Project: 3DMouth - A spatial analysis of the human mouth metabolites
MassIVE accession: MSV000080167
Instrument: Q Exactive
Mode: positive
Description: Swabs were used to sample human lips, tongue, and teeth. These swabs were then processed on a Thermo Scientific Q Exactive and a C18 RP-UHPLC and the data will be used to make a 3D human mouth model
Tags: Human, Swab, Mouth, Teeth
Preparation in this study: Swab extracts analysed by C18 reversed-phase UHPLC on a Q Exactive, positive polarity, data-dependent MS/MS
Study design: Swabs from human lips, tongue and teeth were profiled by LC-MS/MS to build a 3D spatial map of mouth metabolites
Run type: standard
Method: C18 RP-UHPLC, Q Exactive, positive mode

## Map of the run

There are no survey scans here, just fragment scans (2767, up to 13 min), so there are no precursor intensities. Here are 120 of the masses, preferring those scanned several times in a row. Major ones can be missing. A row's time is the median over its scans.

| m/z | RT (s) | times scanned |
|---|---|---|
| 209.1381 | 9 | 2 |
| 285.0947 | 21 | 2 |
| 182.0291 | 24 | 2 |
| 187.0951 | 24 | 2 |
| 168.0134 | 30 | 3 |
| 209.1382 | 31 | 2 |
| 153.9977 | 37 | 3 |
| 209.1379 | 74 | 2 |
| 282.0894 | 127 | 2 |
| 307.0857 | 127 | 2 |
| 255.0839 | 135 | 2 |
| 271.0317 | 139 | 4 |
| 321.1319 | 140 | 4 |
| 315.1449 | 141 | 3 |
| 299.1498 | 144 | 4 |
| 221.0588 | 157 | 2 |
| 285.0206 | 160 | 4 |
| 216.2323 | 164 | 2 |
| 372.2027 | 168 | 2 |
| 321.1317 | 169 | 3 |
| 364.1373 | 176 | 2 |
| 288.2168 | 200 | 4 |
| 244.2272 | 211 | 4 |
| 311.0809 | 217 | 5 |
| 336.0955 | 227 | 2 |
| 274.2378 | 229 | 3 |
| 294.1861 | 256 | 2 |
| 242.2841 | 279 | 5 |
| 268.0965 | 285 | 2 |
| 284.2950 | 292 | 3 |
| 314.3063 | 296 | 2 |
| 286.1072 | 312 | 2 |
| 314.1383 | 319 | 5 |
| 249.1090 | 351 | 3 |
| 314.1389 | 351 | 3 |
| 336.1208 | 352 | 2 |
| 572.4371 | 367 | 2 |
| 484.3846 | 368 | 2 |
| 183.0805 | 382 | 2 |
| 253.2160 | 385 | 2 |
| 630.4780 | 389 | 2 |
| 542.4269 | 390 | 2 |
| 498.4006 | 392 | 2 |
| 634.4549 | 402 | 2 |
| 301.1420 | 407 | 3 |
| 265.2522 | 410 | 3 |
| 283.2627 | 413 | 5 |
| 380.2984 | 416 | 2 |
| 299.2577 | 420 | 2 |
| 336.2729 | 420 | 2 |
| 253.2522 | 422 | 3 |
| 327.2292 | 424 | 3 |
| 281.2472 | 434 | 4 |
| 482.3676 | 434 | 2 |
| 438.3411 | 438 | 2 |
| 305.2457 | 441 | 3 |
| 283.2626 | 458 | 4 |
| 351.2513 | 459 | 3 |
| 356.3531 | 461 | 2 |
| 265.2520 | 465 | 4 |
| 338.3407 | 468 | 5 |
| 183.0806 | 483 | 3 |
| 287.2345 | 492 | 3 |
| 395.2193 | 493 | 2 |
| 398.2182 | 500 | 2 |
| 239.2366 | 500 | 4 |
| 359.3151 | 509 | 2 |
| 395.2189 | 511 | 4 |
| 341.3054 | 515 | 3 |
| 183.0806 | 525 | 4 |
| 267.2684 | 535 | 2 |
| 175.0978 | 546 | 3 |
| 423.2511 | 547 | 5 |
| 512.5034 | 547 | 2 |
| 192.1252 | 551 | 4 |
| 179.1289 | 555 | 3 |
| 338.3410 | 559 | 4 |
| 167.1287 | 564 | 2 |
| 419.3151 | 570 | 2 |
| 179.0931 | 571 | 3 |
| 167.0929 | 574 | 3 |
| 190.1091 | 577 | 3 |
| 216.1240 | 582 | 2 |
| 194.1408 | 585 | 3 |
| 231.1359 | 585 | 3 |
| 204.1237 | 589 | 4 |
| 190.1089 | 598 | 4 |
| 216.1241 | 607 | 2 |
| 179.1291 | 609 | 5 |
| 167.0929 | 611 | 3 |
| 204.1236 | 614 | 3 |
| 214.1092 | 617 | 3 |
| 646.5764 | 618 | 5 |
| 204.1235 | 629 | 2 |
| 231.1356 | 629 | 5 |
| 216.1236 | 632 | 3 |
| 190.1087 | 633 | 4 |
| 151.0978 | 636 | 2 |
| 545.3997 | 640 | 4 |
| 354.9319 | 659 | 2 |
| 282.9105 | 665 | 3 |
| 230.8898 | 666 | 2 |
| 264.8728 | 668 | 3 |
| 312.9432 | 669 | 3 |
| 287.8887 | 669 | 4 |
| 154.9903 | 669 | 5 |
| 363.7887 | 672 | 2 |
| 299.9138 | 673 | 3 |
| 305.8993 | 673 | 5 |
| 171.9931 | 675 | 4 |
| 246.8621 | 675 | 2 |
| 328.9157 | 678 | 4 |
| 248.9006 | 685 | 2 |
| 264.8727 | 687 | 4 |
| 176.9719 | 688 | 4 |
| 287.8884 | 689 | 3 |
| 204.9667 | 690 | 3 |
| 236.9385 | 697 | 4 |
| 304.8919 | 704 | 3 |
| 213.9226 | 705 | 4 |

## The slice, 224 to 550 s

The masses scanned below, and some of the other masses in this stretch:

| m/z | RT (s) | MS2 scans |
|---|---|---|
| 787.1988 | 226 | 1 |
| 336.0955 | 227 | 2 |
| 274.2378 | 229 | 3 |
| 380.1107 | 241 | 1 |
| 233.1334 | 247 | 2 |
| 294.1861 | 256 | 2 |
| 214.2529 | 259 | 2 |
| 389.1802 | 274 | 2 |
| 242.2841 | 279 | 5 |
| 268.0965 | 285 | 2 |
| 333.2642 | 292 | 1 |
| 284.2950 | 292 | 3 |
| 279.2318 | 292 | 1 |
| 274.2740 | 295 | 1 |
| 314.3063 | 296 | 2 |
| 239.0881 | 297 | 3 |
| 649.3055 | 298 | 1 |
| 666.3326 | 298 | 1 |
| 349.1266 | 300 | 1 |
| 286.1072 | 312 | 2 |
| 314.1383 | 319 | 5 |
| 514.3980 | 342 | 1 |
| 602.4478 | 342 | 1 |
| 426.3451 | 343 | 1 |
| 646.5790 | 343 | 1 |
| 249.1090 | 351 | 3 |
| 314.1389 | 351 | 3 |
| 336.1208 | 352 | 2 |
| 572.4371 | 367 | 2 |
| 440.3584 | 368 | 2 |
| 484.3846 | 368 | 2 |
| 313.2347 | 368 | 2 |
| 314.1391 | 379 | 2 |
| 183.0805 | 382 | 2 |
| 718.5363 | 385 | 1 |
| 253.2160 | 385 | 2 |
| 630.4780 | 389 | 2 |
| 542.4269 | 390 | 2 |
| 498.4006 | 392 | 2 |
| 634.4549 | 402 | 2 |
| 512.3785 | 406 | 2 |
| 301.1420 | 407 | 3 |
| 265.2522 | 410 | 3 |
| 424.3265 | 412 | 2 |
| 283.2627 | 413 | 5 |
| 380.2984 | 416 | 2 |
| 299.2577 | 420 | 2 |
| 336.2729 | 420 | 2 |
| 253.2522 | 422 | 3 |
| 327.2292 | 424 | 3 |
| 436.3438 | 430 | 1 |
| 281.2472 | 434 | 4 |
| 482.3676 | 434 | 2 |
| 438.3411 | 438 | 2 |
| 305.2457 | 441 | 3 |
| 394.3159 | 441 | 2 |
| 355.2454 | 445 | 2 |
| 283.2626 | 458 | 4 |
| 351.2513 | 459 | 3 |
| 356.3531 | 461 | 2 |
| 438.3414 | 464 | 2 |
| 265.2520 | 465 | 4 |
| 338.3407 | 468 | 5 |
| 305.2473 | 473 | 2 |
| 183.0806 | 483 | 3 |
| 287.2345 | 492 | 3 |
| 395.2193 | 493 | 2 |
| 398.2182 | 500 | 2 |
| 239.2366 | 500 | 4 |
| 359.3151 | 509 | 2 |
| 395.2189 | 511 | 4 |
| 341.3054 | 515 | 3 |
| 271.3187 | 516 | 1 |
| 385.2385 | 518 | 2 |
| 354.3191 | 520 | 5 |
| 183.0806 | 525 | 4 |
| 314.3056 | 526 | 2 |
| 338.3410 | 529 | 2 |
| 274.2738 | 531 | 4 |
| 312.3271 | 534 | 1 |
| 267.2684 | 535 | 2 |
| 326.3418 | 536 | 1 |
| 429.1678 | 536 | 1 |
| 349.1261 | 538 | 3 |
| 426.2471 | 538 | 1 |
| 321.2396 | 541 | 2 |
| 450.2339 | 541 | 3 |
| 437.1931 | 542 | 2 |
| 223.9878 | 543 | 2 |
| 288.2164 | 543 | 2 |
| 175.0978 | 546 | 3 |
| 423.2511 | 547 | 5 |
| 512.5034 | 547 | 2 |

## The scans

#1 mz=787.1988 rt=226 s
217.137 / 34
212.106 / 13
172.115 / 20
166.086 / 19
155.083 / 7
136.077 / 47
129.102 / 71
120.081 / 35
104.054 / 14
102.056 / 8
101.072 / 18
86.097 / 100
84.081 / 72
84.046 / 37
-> Small ions: 102.056 C4H8NO2+, 101.072 C4H9N2O+, 86.097 C5H12N+, 84.081 C5H10N+, 84.046 C4H6NO+. Commonly read as 86.097 (leucine or isoleucine immonium), 84.081 (lysine or pipecolate immonium), 84.046 (glutamate or glutamine fragment), though other structures fit. No formula scored well. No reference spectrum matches.

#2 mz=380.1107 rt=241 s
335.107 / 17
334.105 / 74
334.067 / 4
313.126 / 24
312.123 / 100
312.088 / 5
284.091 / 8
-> The ion is C19H19NNaO6+. Another ion of the same compound would help confirm this.
Peak formulas, by exact mass: 334.105 C18H17NNaO4+ loss of CH2O2

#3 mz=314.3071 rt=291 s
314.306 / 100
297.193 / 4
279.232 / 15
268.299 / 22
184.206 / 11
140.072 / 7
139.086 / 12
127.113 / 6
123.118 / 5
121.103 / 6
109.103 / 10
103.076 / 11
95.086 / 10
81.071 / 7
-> Ion C19H40NO2+, likely [M+H]+ of C19H39NO2; structure open. A better scan would help confirm this.
Structure candidates for C19H39NO2 [M+H]+, most likely first: CCCCCCCCCCCC(NCCCCCC)C(=O)O (in silico), p=0.11 | none of these, p=0.89
Peak formulas, by exact mass: 314.306 precursor | 268.299 C18H38N+ loss of CH2O2 | 184.206 C12H26N+ | 127.113 C8H15O+ | 123.118 C9H15+ | 121.103 C9H13+ | 109.103 C8H13+ | 103.076 C5H11O2+ | 95.086 C7H11+ | 81.071 C6H9+

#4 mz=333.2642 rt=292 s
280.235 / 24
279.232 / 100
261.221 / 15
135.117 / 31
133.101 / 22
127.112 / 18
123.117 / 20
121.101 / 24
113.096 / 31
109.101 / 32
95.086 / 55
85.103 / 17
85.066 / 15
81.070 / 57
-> Ion C18H37O5+, likely [M+H]+ of C18H36O5; structure open. Likely class: Fatty Acyls.
Structure candidates for C18H36O5 [M+H]+, most likely first: 9,11,12-trihydroxyoctadecanoic acid, CCCCCCC(O)C(O)CC(O)CCCCCCCC(=O)O, p=0.09 | 10,11,12-trihydroxyoctadecanoic acid, CCCCCCC(O)C(O)C(O)CCCCCCCCC(=O)O, p=0.06 | 9,10,12-trihydroxyoctadecanoic acid, CCCCCCC(O)CC(O)C(O)CCCCCCCC(=O)O, p=0.05 | none of these, p=0.80
Peak formulas, by exact mass: 279.232 C18H31O2+ loss of 3 H2O | 261.221 C18H29O+ | 135.117 C10H15+ | 133.101 C10H13+ | 127.112 C8H15O+ | 123.117 C9H15+ | 121.101 C9H13+ | 113.096 C7H13O+ | 109.101 C8H13+ | 95.086 C7H11+ | 85.103 C6H13+ | 85.066 C5H9O+ | 81.070 C6H9+

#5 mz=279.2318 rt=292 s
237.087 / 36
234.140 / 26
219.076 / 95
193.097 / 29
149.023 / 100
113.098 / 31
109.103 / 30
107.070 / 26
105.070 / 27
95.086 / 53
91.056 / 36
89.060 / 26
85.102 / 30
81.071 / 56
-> Small ions: 113.098 C7H13O+, 109.103 C8H13+, 105.070 C8H9+, 95.086 C7H11+, 91.056 C7H7+, 89.060 C4H9O2+, 85.102 C6H13+, 81.071 C6H9+. Commonly read as 91.056 (benzyl or tropylium), 89.060 (polyethylene glycol unit), though other structures fit. No formula scored well. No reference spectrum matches.

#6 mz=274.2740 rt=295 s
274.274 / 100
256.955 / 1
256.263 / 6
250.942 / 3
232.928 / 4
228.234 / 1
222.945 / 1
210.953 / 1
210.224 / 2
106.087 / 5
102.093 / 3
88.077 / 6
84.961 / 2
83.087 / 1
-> Tentative composition C16H36NO2+. A better scan would help confirm this.
Peak formulas, by exact mass: 274.274 precursor | 256.263 C16H34NO+ loss of H2O | 228.234 C14H30NO+ loss of C2H6O | 210.224 C14H28N+ | 83.087 C6H11+

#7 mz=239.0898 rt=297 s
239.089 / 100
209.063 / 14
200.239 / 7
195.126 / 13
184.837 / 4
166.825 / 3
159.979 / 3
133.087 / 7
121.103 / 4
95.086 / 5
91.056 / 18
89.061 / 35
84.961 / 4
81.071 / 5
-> Tentatively Lactone G (AA-DEG), O=C1CCCCC(=O)OCCOCCO1 (C10H16O5, [M+Na]+). Another ion of the same compound would help confirm this.
Peak formulas, by exact mass: 239.089 precursor | 133.087 C6H13O3+ | 121.103 C9H13+ | 95.086 C7H11+ | 91.056 C7H7+ | 89.061 C4H9O2+ | 81.071 C6H9+

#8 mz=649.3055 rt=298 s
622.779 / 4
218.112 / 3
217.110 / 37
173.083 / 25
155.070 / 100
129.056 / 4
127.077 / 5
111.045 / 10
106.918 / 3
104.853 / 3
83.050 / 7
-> Tentative composition C30H49O15+.
Structure candidates for C30H48O15 [M+H]+, most likely first: O=C1CCCCC(=O)OCCOCCOC(=O)CCCCC(=O)OCCOCCOC(=O)CCCCC(=O)OCCOCCO1 (in silico), p=0.22 | none of these, p=0.78
Peak formulas, by exact mass: 155.070 C8H11O3+ | 127.077 C7H11O2+ | 111.045 C6H7O2+ | 83.050 C5H7O+

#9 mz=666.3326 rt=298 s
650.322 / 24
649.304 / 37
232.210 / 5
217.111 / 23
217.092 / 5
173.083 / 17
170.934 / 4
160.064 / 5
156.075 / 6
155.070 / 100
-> Tentative composition C30H52NO15+. A better scan would help confirm this.
Peak formulas, by exact mass: 649.304 C30H49O15+ loss of NH3 | 173.083 C8H13O4+ | 155.070 C8H11O3+

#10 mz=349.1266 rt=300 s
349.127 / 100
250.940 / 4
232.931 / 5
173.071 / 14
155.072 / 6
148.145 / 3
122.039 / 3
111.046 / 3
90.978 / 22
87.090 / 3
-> Small ions: 148.145 C6H18N3O+, 111.046 C6H7O2+. No formula scored well. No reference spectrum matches.

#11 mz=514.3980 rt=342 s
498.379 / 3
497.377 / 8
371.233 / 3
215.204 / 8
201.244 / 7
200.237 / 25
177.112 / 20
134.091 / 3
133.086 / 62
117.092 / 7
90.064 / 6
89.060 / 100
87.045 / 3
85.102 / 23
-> The ion is C25H56NO9+. Likely class: Organooxygen compounds.
Peak formulas, by exact mass: 200.237 C13H30N+ | 177.112 C8H17O4+ | 133.086 C6H13O3+ | 117.092 C6H13O2+ | 89.060 C4H9O2+ | 85.102 C6H13+

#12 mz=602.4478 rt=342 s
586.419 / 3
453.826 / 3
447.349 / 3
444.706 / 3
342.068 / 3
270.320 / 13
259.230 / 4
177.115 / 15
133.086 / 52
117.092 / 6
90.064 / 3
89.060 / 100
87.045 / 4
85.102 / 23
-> Ion C29H64NO11+, likely [M+NH4]+ of C29H60O11; structure open. Likely class: Organooxygen compounds.
Structure candidates for C29H60O11 [M+NH4]+, most likely first: CCCCCCCCCOCCOCCOCCOCCOCCOCCOCCOCCOCCOCCO, p=0.49 | none of these, p=0.51
Peak formulas, by exact mass: 133.086 C6H13O3+ | 117.092 C6H13O2+ | 89.060 C4H9O2+ | 85.102 C6H13+

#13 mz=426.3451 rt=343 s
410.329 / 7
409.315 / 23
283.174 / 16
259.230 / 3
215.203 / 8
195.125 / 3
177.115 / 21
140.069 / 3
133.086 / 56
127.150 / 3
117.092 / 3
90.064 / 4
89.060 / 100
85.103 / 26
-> The ion is C21H48NO7+. Likely class: Organooxygen compounds.
Peak formulas, by exact mass: 409.315 C21H45O7+ loss of NH3 | 283.174 C12H27O7+ | 215.203 C13H27O2+ | 133.086 C6H13O3+ | 89.060 C4H9O2+ | 85.103 C6H13+

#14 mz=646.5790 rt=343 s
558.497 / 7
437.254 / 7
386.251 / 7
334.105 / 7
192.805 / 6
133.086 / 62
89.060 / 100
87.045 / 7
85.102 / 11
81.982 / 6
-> Small ions: 89.060 C4H9O2+, 87.045 C4H7O2+, 85.102 C6H13+. Commonly read as 89.060 (polyethylene glycol unit), though other structures fit. No formula scored well. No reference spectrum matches.

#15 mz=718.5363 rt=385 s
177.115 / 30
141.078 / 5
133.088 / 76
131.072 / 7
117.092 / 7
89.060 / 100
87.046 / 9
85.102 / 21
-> The ion is C35H76NO13+. Likely class: Organooxygen compounds.
Peak formulas, by exact mass: 133.088 C6H13O3+ | 131.072 C6H11O3+ | 117.092 C6H13O2+ | 89.060 C4H9O2+ | 87.046 C4H7O2+ | 85.102 C6H13+

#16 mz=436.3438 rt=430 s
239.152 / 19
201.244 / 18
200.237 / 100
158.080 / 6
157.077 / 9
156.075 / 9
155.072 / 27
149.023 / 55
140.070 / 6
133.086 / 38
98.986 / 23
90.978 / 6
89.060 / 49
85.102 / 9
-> The ion is C26H46NO4+.
Peak formulas, by exact mass: 200.237 C13H30N+ | 155.072 C8H11O3+ | 149.023 C8H5O3+ | 140.070 C7H10NO2+ | 85.102 C6H13+

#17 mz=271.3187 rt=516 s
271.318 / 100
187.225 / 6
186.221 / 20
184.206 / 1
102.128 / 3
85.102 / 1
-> The ion is C18H40N+. Likely class: Organonitrogen compounds. What was isolated is the M+1 isotope of that ion.

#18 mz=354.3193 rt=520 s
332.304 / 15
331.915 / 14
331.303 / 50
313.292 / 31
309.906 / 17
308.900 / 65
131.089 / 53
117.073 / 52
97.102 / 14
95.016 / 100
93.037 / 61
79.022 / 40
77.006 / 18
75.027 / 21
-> Small ions: 97.102 C7H13+. No formula scored well. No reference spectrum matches.

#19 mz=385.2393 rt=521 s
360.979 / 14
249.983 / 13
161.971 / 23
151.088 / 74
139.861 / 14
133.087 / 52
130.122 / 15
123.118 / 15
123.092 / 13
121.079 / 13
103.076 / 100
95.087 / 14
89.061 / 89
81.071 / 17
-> Ion C17H37O9+, likely [M+H]+ of C17H36O9; structure open. A better scan would help confirm this.
Structure candidates for C17H36O9 [M+H]+, most likely first: COCCOCCOCCOCCOCCOCCOCCOCCO, p=0.46 | none of these, p=0.54
Peak formulas, by exact mass: 133.087 C6H13O3+ | 123.118 C9H15+ | 103.076 C5H11O2+ | 95.087 C7H11+ | 89.061 C4H9O2+ | 81.071 C6H9+

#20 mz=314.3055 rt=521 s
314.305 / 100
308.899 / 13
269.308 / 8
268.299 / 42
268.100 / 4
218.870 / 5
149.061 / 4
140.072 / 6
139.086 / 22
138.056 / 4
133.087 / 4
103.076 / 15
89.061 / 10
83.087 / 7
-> Tentative composition C19H40NO2+. The call may need more than this one scan.
Structure candidates for C19H39NO2 [M+H]+, most likely first: CCCCCCCCCCCC(NCCCCCC)C(=O)O (in silico), p=0.10 | none of these, p=0.90
Peak formulas, by exact mass: 314.305 precursor | 268.299 C18H38N+ loss of CH2O2 | 103.076 C5H11O2+ | 83.087 C6H11+

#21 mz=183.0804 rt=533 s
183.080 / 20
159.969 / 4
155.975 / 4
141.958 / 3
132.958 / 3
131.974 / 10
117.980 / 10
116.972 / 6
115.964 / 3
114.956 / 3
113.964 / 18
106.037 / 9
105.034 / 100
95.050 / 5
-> Tentatively Benzophenone, O=C(c1ccccc1)c1ccccc1 or a related isomer (C13H10O, [M+H]+).
Structure candidates for C13H10O [M+H]+, most likely first: Benzophenone, O=C(c1ccccc1)c1ccccc1, p=0.49 | 1-phenylhepta-3,5-diyn-1-one, CC#CC#CCC(=O)c1ccccc1, p=0.04 | none of these, p=0.47
Peak formulas, by exact mass: 183.080 precursor | 105.034 C7H5O+ loss of C6H6 | 95.050 C6H7O+ loss of C7H4

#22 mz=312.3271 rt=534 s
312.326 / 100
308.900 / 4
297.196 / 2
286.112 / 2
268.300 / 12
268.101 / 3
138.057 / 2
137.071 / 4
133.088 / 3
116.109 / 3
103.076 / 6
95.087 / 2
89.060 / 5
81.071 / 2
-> Ion C20H42NO+, likely [M+H]+ of C20H41NO; structure open.

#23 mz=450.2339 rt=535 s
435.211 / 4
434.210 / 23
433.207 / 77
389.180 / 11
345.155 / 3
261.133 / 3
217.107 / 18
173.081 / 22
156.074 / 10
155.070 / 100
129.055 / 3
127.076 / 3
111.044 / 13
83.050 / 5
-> Likely 1,4,7,14,17,20-hexaoxacyclohexacosane-8,13,21,26-tetrone, O=C1CCCCC(=O)OCCOCCOC(=O)CCCCC(=O)OCCOCCO1 (C20H32O10, [M+NH4]+). Likely class: Carboxylic acids and derivatives.
Structure candidates for C20H32O10 [M+NH4]+, most likely first: 1,4,7,14,17,20-hexaoxacyclohexacosane-8,13,21,26-tetrone, O=C1CCCCC(=O)OCCOCCOC(=O)CCCCC(=O)OCCOCCO1, p=0.74 | none of these, p=0.26
Peak formulas, by exact mass: 433.207 C20H33O10+ loss of NH3 | 389.180 C18H29O9+ loss of C2H7NO | 217.107 C10H17O5+ | 173.081 C8H13O4+ | 155.070 C8H11O3+ | 111.044 C6H7O2+ | 83.050 C5H7O+

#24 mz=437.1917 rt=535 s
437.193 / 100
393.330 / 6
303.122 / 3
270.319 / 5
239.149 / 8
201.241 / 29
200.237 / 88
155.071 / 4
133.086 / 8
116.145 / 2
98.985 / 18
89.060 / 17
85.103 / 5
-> Small ions: 89.060 C4H9O2+, 85.103 C6H13+. Commonly read as 89.060 (polyethylene glycol unit), though other structures fit. No formula scored well. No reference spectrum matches.

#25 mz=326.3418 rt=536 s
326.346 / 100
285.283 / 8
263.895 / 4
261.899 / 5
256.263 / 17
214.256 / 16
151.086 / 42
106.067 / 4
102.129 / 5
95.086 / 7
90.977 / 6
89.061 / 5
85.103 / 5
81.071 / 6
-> The ion is C21H44NO+.

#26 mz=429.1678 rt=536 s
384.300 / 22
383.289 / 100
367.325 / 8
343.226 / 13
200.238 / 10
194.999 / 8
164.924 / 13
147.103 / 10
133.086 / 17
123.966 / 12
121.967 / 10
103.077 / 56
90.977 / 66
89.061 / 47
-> Small ions: 103.077 C5H11O2+, 89.061 C4H9O2+. Commonly read as 89.061 (polyethylene glycol unit), though other structures fit. No formula scored well. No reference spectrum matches.

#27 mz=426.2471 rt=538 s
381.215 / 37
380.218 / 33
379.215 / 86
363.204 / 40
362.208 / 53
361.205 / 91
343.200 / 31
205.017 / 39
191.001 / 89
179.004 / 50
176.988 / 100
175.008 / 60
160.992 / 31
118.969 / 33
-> Probably not a sample metabolite as such: calcium adduct ion, CaC17H39N4O4Na+.

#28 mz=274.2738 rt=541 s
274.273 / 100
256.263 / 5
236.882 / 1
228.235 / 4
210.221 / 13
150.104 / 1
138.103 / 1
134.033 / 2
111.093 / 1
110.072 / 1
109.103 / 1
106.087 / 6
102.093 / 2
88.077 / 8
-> Tentative composition C16H36NO2+. A better scan would help confirm this.
Structure candidates, most likely first: Palmitic acid, CCCCCCCCCCCCCCCC(=O)O as [M+NH4]+, p=0.19 | Lauryldiethanolamine, CCCCCCCCCCCCN(CCO)CCO as [M+H]+, p=0.07 | none of these, p=0.74
Peak formulas, by exact mass: 274.273 precursor | 256.263 C16H34NO+ loss of H2O | 210.221 C14H28N+ | 109.103 C8H13+ | 106.087 C4H12NO2+ | 102.093 C5H12NO+ | 88.077 C4H10NO+

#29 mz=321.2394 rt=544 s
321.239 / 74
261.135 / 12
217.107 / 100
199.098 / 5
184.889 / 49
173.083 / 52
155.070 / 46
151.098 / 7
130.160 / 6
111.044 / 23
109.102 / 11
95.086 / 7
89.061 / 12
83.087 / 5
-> Tentative composition C18H34NaO3+. A better scan would help confirm this. Some main peaks are unassigned, so the spectrum may be mixed.

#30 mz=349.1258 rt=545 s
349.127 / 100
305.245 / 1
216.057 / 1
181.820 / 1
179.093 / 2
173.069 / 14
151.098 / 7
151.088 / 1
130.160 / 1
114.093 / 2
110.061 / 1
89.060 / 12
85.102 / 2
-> Small ions: 130.160 C8H20N+, 114.093 C6H12NO+, 89.060 C4H9O2+, 85.102 C6H13+. Commonly read as 89.060 (polyethylene glycol unit), though other structures fit. No formula scored well. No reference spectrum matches.

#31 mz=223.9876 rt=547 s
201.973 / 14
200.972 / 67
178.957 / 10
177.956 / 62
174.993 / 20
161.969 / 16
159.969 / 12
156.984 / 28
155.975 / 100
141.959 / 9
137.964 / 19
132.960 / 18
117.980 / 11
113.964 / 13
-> Reads as inorganic or metal-containing ion.

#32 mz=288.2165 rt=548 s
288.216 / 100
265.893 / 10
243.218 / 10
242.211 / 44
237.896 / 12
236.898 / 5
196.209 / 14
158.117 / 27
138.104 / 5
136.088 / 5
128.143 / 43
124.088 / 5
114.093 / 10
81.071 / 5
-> Tentative composition C15H30NO4+. A better scan would help confirm this.
Peak formulas, by exact mass: 288.216 precursor | 242.211 C14H28NO2+ loss of CH2O2 | 158.117 C8H16NO2+ | 128.143 C8H18N+ | 114.093 C6H12NO+ | 81.071 C6H9+

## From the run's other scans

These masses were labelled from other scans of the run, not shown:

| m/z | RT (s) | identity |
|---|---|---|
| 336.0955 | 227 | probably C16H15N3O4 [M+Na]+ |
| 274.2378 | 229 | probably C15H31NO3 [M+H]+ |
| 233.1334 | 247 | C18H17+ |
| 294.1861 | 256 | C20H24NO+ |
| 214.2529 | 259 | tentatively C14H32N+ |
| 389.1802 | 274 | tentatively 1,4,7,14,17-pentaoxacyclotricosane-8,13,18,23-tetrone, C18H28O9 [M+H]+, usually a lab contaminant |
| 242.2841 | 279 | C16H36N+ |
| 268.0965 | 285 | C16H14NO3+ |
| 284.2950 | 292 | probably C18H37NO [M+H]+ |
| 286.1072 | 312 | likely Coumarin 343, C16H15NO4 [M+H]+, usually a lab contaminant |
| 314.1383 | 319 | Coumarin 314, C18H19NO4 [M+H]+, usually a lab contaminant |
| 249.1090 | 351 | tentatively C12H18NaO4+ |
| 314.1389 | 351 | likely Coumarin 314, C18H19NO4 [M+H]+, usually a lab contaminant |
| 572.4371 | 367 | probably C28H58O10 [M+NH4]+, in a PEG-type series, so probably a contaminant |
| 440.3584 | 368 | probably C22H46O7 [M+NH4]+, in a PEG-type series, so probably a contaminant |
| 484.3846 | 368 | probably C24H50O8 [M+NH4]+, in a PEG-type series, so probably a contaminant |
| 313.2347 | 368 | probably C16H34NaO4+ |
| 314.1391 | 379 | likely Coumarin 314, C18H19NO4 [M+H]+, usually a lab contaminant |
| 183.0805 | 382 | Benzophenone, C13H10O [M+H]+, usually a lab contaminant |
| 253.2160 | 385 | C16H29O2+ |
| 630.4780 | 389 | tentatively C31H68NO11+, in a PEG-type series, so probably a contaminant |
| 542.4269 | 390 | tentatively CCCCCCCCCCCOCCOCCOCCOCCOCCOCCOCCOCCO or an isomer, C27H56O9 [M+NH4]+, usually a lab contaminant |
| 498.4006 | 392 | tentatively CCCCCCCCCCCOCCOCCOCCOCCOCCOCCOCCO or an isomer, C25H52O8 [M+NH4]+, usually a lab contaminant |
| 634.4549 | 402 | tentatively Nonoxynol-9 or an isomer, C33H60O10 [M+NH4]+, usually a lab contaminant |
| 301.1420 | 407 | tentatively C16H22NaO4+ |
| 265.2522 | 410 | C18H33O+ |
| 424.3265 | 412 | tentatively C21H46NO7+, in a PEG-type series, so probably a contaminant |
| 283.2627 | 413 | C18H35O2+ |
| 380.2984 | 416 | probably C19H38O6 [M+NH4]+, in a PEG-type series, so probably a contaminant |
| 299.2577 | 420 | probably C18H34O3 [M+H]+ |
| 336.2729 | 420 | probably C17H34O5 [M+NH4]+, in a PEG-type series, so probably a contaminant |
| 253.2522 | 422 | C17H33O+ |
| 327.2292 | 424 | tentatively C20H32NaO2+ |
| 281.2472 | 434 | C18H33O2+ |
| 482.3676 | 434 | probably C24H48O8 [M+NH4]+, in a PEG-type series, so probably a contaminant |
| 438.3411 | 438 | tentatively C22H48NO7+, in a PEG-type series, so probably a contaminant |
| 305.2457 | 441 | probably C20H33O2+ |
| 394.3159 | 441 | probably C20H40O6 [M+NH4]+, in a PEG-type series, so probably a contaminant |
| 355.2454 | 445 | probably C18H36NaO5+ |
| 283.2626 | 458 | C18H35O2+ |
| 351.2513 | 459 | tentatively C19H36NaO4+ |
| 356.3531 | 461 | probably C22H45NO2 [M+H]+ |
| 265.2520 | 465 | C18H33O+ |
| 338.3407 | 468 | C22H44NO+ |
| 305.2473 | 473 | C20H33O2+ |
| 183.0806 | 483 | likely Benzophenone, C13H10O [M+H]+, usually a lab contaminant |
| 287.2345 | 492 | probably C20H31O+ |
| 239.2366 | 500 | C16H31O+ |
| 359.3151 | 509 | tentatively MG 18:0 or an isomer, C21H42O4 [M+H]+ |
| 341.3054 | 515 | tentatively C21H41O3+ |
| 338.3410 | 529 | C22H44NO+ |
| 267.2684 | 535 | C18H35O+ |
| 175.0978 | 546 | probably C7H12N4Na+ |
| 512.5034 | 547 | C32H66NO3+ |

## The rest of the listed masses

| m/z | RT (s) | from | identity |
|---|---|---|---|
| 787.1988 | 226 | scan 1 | unassigned |
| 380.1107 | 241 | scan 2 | probably C19H19NNaO6+ |
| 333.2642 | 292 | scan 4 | probably C18H36O5 [M+H]+ |
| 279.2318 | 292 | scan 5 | unassigned |
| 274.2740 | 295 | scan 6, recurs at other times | tentatively C16H36NO2+ (perhaps background, or a peak's tail) |
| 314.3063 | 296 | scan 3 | probably C19H39NO2 [M+H]+ |
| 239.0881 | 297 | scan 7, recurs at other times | tentatively Lactone G (AA-DEG), C10H16O5 [M+Na]+, usually a lab contaminant (perhaps background, or a peak's tail) |
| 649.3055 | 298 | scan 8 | tentatively C30H49O15+ |
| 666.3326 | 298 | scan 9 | tentatively C30H52NO15+ |
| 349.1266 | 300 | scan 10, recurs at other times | unassigned (perhaps background, or a peak's tail) |
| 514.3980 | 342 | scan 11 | C25H56NO9+, in a PEG-type series, so probably a contaminant |
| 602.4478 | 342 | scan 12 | probably C29H60O11 [M+NH4]+, in a PEG-type series, so probably a contaminant |
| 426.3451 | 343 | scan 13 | C21H48NO7+, in a PEG-type series, so probably a contaminant |
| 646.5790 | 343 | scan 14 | unassigned |
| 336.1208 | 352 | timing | probably [M+Na]+ of the molecule that gives 314.1389 (likely Coumarin 314), usually a lab contaminant |
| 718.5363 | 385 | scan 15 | C35H76NO13+ |
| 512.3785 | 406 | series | likely an ethoxylated polymer, in a series with steps of C2H4O |
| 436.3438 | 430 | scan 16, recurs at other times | C26H46NO4+ (perhaps background, or a peak's tail) |
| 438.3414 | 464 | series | likely an ethoxylated polymer, in a series with steps of C2H4O |
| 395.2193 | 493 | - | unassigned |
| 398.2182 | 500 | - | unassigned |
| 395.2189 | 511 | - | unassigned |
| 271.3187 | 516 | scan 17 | perhaps an isotope peak of C18H40N+ |
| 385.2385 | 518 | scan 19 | probably C17H36O9 [M+H]+ |
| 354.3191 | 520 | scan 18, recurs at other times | unassigned (perhaps background, or a peak's tail) |
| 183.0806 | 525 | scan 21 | tentatively Benzophenone or an isomer, C13H10O [M+H]+, usually a lab contaminant |
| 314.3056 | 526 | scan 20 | tentatively C19H40NO2+ |
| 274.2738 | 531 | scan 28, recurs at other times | tentatively C16H36NO2+ (perhaps background, or a peak's tail) |
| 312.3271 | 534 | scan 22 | probably C20H41NO [M+H]+ |
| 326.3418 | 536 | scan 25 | probably C21H44NO+ |
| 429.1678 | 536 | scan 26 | unassigned |
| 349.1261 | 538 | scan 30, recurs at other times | unassigned (perhaps background, or a peak's tail) |
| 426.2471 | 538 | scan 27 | probably a calcium adduct ion |
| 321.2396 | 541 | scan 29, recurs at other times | tentatively C18H34NaO3+ (the spectrum may be mixed) (perhaps background, or a peak's tail) |
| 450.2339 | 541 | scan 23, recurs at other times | likely 1,4,7,14,17,20-hexaoxacyclohexacosane-8,13,21,26-tetrone, C20H32O10 [M+NH4]+, usually a lab contaminant (perhaps background, or a peak's tail) |
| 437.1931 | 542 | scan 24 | unassigned |
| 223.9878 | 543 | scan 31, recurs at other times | probably an inorganic or metal-containing ion (perhaps background, or a peak's tail) |
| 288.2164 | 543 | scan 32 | tentatively C15H30NO4+ |
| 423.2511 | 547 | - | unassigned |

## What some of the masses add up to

- At 351 s, 2 masses probably come from one molecule, likely Coumarin 314 (C18H19NO4), usually a lab contaminant: 314.1389 [M+H]+ and 336.1208 [M+Na]+.